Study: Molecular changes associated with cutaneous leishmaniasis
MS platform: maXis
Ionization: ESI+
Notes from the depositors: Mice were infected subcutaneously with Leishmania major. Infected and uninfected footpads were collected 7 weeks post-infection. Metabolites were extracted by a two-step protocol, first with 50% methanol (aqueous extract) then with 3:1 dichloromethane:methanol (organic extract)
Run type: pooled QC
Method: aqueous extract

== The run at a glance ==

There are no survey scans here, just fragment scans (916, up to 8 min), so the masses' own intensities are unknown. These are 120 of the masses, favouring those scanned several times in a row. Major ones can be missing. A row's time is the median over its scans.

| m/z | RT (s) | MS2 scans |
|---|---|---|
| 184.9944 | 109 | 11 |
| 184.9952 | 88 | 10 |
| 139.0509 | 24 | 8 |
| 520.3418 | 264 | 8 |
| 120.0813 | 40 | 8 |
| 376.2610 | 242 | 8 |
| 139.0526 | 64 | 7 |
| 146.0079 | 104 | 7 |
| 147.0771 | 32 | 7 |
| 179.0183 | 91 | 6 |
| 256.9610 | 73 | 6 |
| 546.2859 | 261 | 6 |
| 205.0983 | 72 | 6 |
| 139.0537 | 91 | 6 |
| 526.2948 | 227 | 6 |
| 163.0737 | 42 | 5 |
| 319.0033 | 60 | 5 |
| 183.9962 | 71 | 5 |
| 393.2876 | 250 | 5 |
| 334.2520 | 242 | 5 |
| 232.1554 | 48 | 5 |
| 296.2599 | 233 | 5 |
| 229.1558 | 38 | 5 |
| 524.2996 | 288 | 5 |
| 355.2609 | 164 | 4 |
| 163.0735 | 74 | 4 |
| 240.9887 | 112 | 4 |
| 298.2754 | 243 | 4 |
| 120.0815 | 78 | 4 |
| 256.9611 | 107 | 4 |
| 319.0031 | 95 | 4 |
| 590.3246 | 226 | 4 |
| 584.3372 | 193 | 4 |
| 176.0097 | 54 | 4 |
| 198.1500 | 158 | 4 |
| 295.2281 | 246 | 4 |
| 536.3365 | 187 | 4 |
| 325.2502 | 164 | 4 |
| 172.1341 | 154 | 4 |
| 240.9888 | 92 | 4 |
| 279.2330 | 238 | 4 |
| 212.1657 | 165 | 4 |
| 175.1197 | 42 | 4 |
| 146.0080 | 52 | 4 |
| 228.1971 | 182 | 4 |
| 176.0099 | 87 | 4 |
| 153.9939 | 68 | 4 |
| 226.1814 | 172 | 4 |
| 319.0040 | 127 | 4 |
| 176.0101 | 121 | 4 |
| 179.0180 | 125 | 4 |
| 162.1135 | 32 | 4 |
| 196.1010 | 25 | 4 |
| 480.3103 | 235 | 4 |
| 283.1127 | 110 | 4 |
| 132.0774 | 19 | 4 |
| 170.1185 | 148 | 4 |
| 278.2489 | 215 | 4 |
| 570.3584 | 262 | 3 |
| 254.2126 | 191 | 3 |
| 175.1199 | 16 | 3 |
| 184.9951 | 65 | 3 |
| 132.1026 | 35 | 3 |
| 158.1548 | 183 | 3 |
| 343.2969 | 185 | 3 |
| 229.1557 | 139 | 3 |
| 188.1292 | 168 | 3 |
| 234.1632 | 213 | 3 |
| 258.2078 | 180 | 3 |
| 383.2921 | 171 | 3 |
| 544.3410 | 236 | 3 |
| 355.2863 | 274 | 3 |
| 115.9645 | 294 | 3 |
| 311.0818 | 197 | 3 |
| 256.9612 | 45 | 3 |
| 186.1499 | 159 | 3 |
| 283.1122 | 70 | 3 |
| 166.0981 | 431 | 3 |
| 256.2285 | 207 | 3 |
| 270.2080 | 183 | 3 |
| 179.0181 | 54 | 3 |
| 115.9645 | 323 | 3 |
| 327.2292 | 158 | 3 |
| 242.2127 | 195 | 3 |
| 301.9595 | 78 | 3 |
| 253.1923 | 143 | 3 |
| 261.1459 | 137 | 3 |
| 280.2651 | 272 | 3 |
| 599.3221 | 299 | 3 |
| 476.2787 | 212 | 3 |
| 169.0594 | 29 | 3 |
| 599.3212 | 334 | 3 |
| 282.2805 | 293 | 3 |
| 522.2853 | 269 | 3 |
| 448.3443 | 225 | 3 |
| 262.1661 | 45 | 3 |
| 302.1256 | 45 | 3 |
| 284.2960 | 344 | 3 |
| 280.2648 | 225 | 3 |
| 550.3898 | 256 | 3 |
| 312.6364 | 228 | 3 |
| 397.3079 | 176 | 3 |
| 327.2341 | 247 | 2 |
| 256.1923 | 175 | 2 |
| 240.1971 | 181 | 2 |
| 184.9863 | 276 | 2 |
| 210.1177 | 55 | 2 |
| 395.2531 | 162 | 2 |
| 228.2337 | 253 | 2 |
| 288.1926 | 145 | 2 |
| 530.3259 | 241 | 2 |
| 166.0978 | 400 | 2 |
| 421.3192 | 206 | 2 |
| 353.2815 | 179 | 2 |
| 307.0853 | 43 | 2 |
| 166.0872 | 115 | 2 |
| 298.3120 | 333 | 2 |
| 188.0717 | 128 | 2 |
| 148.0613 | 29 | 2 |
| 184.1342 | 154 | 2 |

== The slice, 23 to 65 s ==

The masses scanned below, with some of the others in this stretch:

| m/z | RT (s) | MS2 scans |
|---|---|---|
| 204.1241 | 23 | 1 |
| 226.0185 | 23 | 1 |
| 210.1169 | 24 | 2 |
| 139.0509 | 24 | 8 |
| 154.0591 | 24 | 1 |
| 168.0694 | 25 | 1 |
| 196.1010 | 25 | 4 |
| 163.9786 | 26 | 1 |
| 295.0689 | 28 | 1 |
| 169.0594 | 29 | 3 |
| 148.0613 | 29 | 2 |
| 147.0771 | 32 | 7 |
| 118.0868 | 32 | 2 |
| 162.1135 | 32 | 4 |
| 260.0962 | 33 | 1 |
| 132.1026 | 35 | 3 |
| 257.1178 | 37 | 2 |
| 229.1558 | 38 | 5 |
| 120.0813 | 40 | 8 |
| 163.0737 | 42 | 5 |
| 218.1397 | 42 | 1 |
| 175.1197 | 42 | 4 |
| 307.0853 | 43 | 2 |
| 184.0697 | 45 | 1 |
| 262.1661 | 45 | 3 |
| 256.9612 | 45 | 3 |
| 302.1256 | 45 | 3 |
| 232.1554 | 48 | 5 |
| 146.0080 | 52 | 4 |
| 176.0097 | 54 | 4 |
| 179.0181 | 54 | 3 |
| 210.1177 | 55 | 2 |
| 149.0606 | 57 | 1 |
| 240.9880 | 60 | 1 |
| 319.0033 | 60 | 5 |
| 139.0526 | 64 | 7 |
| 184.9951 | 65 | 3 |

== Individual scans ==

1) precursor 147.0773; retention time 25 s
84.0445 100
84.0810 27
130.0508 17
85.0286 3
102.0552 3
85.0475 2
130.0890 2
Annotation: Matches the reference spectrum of Glutamine. Formula C5H10N2O3, ion [M+H]+, structure N=C(O)CCC(N)C(=O)O.

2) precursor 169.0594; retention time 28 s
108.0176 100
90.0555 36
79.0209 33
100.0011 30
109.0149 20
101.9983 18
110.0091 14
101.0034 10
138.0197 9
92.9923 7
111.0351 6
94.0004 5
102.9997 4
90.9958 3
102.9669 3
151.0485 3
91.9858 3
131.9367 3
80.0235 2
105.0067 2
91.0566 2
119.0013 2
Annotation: Comes out with scan 1, and together they fit one molecule, C5H10N2O3, as [M+H]+ there and [M+Na]+ here. [M+Na]+ of C5H10N2O3, probably Glutamine, NC(=O)CCC(N)C(=O)O. (p = 0.87) Likely class: Carboxylic acids and derivatives. This ion alone may not settle the call.

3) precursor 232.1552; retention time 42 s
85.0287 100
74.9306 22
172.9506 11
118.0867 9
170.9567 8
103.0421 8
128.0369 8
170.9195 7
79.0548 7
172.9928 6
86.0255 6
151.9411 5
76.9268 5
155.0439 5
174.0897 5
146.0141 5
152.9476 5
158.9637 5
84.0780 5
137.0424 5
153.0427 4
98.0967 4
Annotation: Ion formula C11H22NO4+; adduct and structure open. (p = 0.99)

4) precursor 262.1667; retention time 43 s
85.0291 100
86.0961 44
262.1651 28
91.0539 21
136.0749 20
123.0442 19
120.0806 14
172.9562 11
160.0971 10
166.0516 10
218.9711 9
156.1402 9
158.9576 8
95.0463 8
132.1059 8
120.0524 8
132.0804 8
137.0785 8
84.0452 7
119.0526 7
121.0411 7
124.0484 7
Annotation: Lipid: CAR 5:0;O (C12H23NO5, [M+H]+).

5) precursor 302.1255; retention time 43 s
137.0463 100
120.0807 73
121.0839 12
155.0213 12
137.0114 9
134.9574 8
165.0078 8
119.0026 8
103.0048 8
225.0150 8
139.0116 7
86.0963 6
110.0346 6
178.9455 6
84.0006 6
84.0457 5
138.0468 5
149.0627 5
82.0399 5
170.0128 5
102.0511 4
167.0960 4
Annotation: Fragments with one fitting formula: 120.0807 C8H10N+, 110.0346 C4H4N3O+, 86.0963 C5H12N+. Possible markers: 120.0807 (phenylalanine immonium). No confident formula. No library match.

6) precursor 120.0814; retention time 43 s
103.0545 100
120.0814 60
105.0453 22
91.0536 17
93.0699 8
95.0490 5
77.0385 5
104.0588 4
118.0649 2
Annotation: Ion formula C8H10N+; adduct and structure open. (p = 1.00)

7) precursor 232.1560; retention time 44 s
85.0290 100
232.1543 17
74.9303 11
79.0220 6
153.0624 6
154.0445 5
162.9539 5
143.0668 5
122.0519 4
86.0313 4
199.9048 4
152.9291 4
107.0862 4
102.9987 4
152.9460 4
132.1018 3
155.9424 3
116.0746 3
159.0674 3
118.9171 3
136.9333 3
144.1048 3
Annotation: Ion formula C11H22NO4+; adduct and structure open. (p = 0.97)

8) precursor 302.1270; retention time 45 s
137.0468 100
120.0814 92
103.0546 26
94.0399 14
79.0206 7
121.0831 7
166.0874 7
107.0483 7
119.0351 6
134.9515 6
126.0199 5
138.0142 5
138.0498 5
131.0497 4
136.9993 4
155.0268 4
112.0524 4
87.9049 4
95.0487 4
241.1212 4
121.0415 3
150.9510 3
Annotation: Fragments with one fitting formula: 120.0814 C8H10N+, 103.0546 C8H7+, 94.0399 C4H4N3+. Possible markers: 120.0814 (phenylalanine immonium). No confident formula. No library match.

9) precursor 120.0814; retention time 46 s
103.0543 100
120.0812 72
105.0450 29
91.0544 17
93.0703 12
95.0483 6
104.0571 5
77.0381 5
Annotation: Ion formula C8H10N+; adduct and structure open. (p = 1.00)

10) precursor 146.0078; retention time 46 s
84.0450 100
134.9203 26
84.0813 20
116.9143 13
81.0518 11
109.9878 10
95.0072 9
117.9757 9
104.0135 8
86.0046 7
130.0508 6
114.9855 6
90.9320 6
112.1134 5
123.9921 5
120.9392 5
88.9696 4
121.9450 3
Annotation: No confident formula. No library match.

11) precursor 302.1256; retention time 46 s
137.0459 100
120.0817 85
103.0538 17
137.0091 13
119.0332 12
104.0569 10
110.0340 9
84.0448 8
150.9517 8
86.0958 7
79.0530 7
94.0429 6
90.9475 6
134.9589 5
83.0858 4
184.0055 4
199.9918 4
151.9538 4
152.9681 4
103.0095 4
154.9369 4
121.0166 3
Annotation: Fragments with one fitting formula: 137.0459 C5H5N4O+, 103.0538 C8H7+, 84.0448 C4H6NO+. No confident formula. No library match.

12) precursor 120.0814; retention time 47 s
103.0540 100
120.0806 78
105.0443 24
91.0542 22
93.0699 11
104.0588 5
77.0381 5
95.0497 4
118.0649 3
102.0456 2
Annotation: Ion formula C8H10N+; adduct and structure open. (p = 1.00)

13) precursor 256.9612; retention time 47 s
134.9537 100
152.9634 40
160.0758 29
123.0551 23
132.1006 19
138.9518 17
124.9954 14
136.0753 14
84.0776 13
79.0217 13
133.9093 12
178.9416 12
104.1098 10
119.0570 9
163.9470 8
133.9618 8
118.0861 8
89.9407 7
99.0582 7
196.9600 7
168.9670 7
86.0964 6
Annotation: Likely inorganic or metal-containing ion. A better scan would help confirm this. (p = 0.78)

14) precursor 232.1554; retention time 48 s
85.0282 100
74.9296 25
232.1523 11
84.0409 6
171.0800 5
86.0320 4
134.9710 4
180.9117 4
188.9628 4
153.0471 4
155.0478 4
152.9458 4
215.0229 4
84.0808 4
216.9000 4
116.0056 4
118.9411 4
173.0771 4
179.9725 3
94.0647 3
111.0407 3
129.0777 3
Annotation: Ion formula C11H22NO4+; adduct and structure open. (p = 1.00)

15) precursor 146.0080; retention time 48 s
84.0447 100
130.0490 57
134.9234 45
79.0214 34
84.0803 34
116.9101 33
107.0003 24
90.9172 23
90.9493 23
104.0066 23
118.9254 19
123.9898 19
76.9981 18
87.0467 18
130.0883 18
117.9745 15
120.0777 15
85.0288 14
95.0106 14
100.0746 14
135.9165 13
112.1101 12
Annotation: No confident formula. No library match.

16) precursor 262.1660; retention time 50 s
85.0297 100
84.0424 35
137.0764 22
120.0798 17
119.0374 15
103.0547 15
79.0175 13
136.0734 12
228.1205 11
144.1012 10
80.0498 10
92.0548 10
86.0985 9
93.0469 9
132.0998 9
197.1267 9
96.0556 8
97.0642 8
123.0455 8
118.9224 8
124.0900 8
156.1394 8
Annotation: [M+H]+ of CAR 5:0;O, C12H23NO5 (rule-based lipid annotation).

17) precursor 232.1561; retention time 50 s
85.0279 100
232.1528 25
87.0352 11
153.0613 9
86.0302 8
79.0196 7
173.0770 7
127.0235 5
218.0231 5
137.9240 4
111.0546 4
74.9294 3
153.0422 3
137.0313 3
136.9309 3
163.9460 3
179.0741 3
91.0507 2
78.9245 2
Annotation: Ion formula C11H22NO4+; adduct and structure open. (p = 0.94)

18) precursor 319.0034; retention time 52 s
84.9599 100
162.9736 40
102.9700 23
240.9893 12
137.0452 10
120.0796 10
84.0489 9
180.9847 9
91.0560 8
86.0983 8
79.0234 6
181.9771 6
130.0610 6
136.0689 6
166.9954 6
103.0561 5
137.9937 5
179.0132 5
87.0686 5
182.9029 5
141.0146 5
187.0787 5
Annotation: Likely inorganic or metal-containing ion. A better scan would help confirm this. (p = 0.54)

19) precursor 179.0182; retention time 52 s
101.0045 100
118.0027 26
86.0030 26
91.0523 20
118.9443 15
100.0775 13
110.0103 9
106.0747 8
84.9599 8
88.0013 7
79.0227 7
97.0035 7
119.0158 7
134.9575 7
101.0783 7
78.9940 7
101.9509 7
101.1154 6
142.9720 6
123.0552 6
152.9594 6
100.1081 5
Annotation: Best ion formula, uncertain: C4H12NaO2S2+. The call may need more than this one scan.

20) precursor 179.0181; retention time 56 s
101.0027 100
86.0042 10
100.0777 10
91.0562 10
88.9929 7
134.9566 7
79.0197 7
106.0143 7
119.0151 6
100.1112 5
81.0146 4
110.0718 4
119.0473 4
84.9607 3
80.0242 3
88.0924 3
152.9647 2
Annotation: Best ion formula, uncertain: C4H12NaO2S2+. The call may need more than this one scan. (p = 0.68)

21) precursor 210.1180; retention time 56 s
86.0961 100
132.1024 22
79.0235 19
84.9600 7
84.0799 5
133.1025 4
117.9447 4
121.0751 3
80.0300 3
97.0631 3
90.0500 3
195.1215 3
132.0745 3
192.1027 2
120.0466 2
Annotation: Fragments with one fitting formula: 132.1024 C6H14NO2+. No confident formula. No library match.

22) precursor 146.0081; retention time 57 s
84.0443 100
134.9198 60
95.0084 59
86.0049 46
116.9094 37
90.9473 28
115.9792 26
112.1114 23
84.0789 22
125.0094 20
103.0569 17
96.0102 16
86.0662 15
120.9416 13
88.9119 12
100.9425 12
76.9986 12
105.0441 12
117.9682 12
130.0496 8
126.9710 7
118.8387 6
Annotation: No confident formula. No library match.

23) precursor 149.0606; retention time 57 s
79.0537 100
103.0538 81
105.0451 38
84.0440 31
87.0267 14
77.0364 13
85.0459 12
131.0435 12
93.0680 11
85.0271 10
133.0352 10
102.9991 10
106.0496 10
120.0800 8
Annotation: Precursor loses CH2O2 to 103.0538. Best ion formula, uncertain: C9H9O2+. A better scan would help confirm this. (p = 0.69)

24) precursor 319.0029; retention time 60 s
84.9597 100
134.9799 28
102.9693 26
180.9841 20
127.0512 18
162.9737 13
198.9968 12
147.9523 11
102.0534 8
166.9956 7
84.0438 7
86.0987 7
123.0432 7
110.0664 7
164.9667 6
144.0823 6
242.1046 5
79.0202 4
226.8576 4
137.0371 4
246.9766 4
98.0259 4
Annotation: Likely inorganic or metal-containing ion. A better scan would help confirm this. (p = 0.68)

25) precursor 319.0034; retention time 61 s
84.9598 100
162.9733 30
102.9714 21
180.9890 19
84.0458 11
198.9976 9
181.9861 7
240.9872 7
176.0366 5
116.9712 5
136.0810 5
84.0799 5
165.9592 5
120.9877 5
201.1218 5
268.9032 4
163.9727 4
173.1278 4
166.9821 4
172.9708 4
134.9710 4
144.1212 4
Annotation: Likely inorganic or metal-containing ion. A better scan would help confirm this. (p = 0.78)

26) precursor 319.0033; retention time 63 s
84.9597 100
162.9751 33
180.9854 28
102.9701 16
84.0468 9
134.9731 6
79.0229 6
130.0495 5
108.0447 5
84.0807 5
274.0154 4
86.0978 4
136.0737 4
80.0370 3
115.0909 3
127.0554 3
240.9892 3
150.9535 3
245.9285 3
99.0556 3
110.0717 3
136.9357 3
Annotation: Likely inorganic or metal-containing ion. A better scan would help confirm this. (p = 0.76)

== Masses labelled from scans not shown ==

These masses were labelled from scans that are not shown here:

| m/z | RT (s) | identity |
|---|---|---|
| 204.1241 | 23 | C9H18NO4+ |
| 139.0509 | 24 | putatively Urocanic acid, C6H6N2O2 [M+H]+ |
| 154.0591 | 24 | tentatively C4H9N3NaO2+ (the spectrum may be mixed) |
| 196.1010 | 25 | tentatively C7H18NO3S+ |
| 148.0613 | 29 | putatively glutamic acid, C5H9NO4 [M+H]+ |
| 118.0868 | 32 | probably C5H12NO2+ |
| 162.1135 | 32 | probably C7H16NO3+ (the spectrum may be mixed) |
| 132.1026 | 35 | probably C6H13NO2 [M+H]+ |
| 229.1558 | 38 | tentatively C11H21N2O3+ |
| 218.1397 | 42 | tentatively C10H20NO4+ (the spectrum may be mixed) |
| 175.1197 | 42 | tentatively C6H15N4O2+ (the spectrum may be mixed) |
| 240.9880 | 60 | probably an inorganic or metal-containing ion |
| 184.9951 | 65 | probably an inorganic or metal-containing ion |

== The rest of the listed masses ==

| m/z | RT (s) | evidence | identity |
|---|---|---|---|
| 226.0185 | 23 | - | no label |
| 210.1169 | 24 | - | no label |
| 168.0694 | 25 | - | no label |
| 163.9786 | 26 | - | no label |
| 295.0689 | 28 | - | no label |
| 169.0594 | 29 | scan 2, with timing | probably [M+Na]+ of the molecule that gives 147.0771 (putatively Glutamine) |
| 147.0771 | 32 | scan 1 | putatively Glutamine, C5H10N2O3 [M+H]+ |
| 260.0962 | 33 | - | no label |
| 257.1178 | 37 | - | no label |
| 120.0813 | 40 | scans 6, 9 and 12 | C8H10N+ |
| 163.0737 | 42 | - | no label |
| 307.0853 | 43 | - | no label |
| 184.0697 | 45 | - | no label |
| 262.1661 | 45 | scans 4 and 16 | CAR 5:0;O, C12H23NO5 [M+H]+ |
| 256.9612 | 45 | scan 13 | probably an inorganic or metal-containing ion |
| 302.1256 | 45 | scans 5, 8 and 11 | no label |
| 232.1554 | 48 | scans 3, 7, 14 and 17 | C11H22NO4+ |
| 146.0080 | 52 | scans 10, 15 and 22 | no label |
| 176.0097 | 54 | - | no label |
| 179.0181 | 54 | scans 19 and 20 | tentatively C4H12NaO2S2+ |
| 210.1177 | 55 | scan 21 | no label |
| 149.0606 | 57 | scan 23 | tentatively C9H9O2+ |
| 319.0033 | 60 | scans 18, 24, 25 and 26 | probably an inorganic or metal-containing ion |
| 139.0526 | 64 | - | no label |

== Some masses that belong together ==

- At 32 s, 2 masses probably come from one molecule, putatively Glutamine (C5H10N2O3): 147.0771 [M+H]+ and 169.0594 [M+Na]+.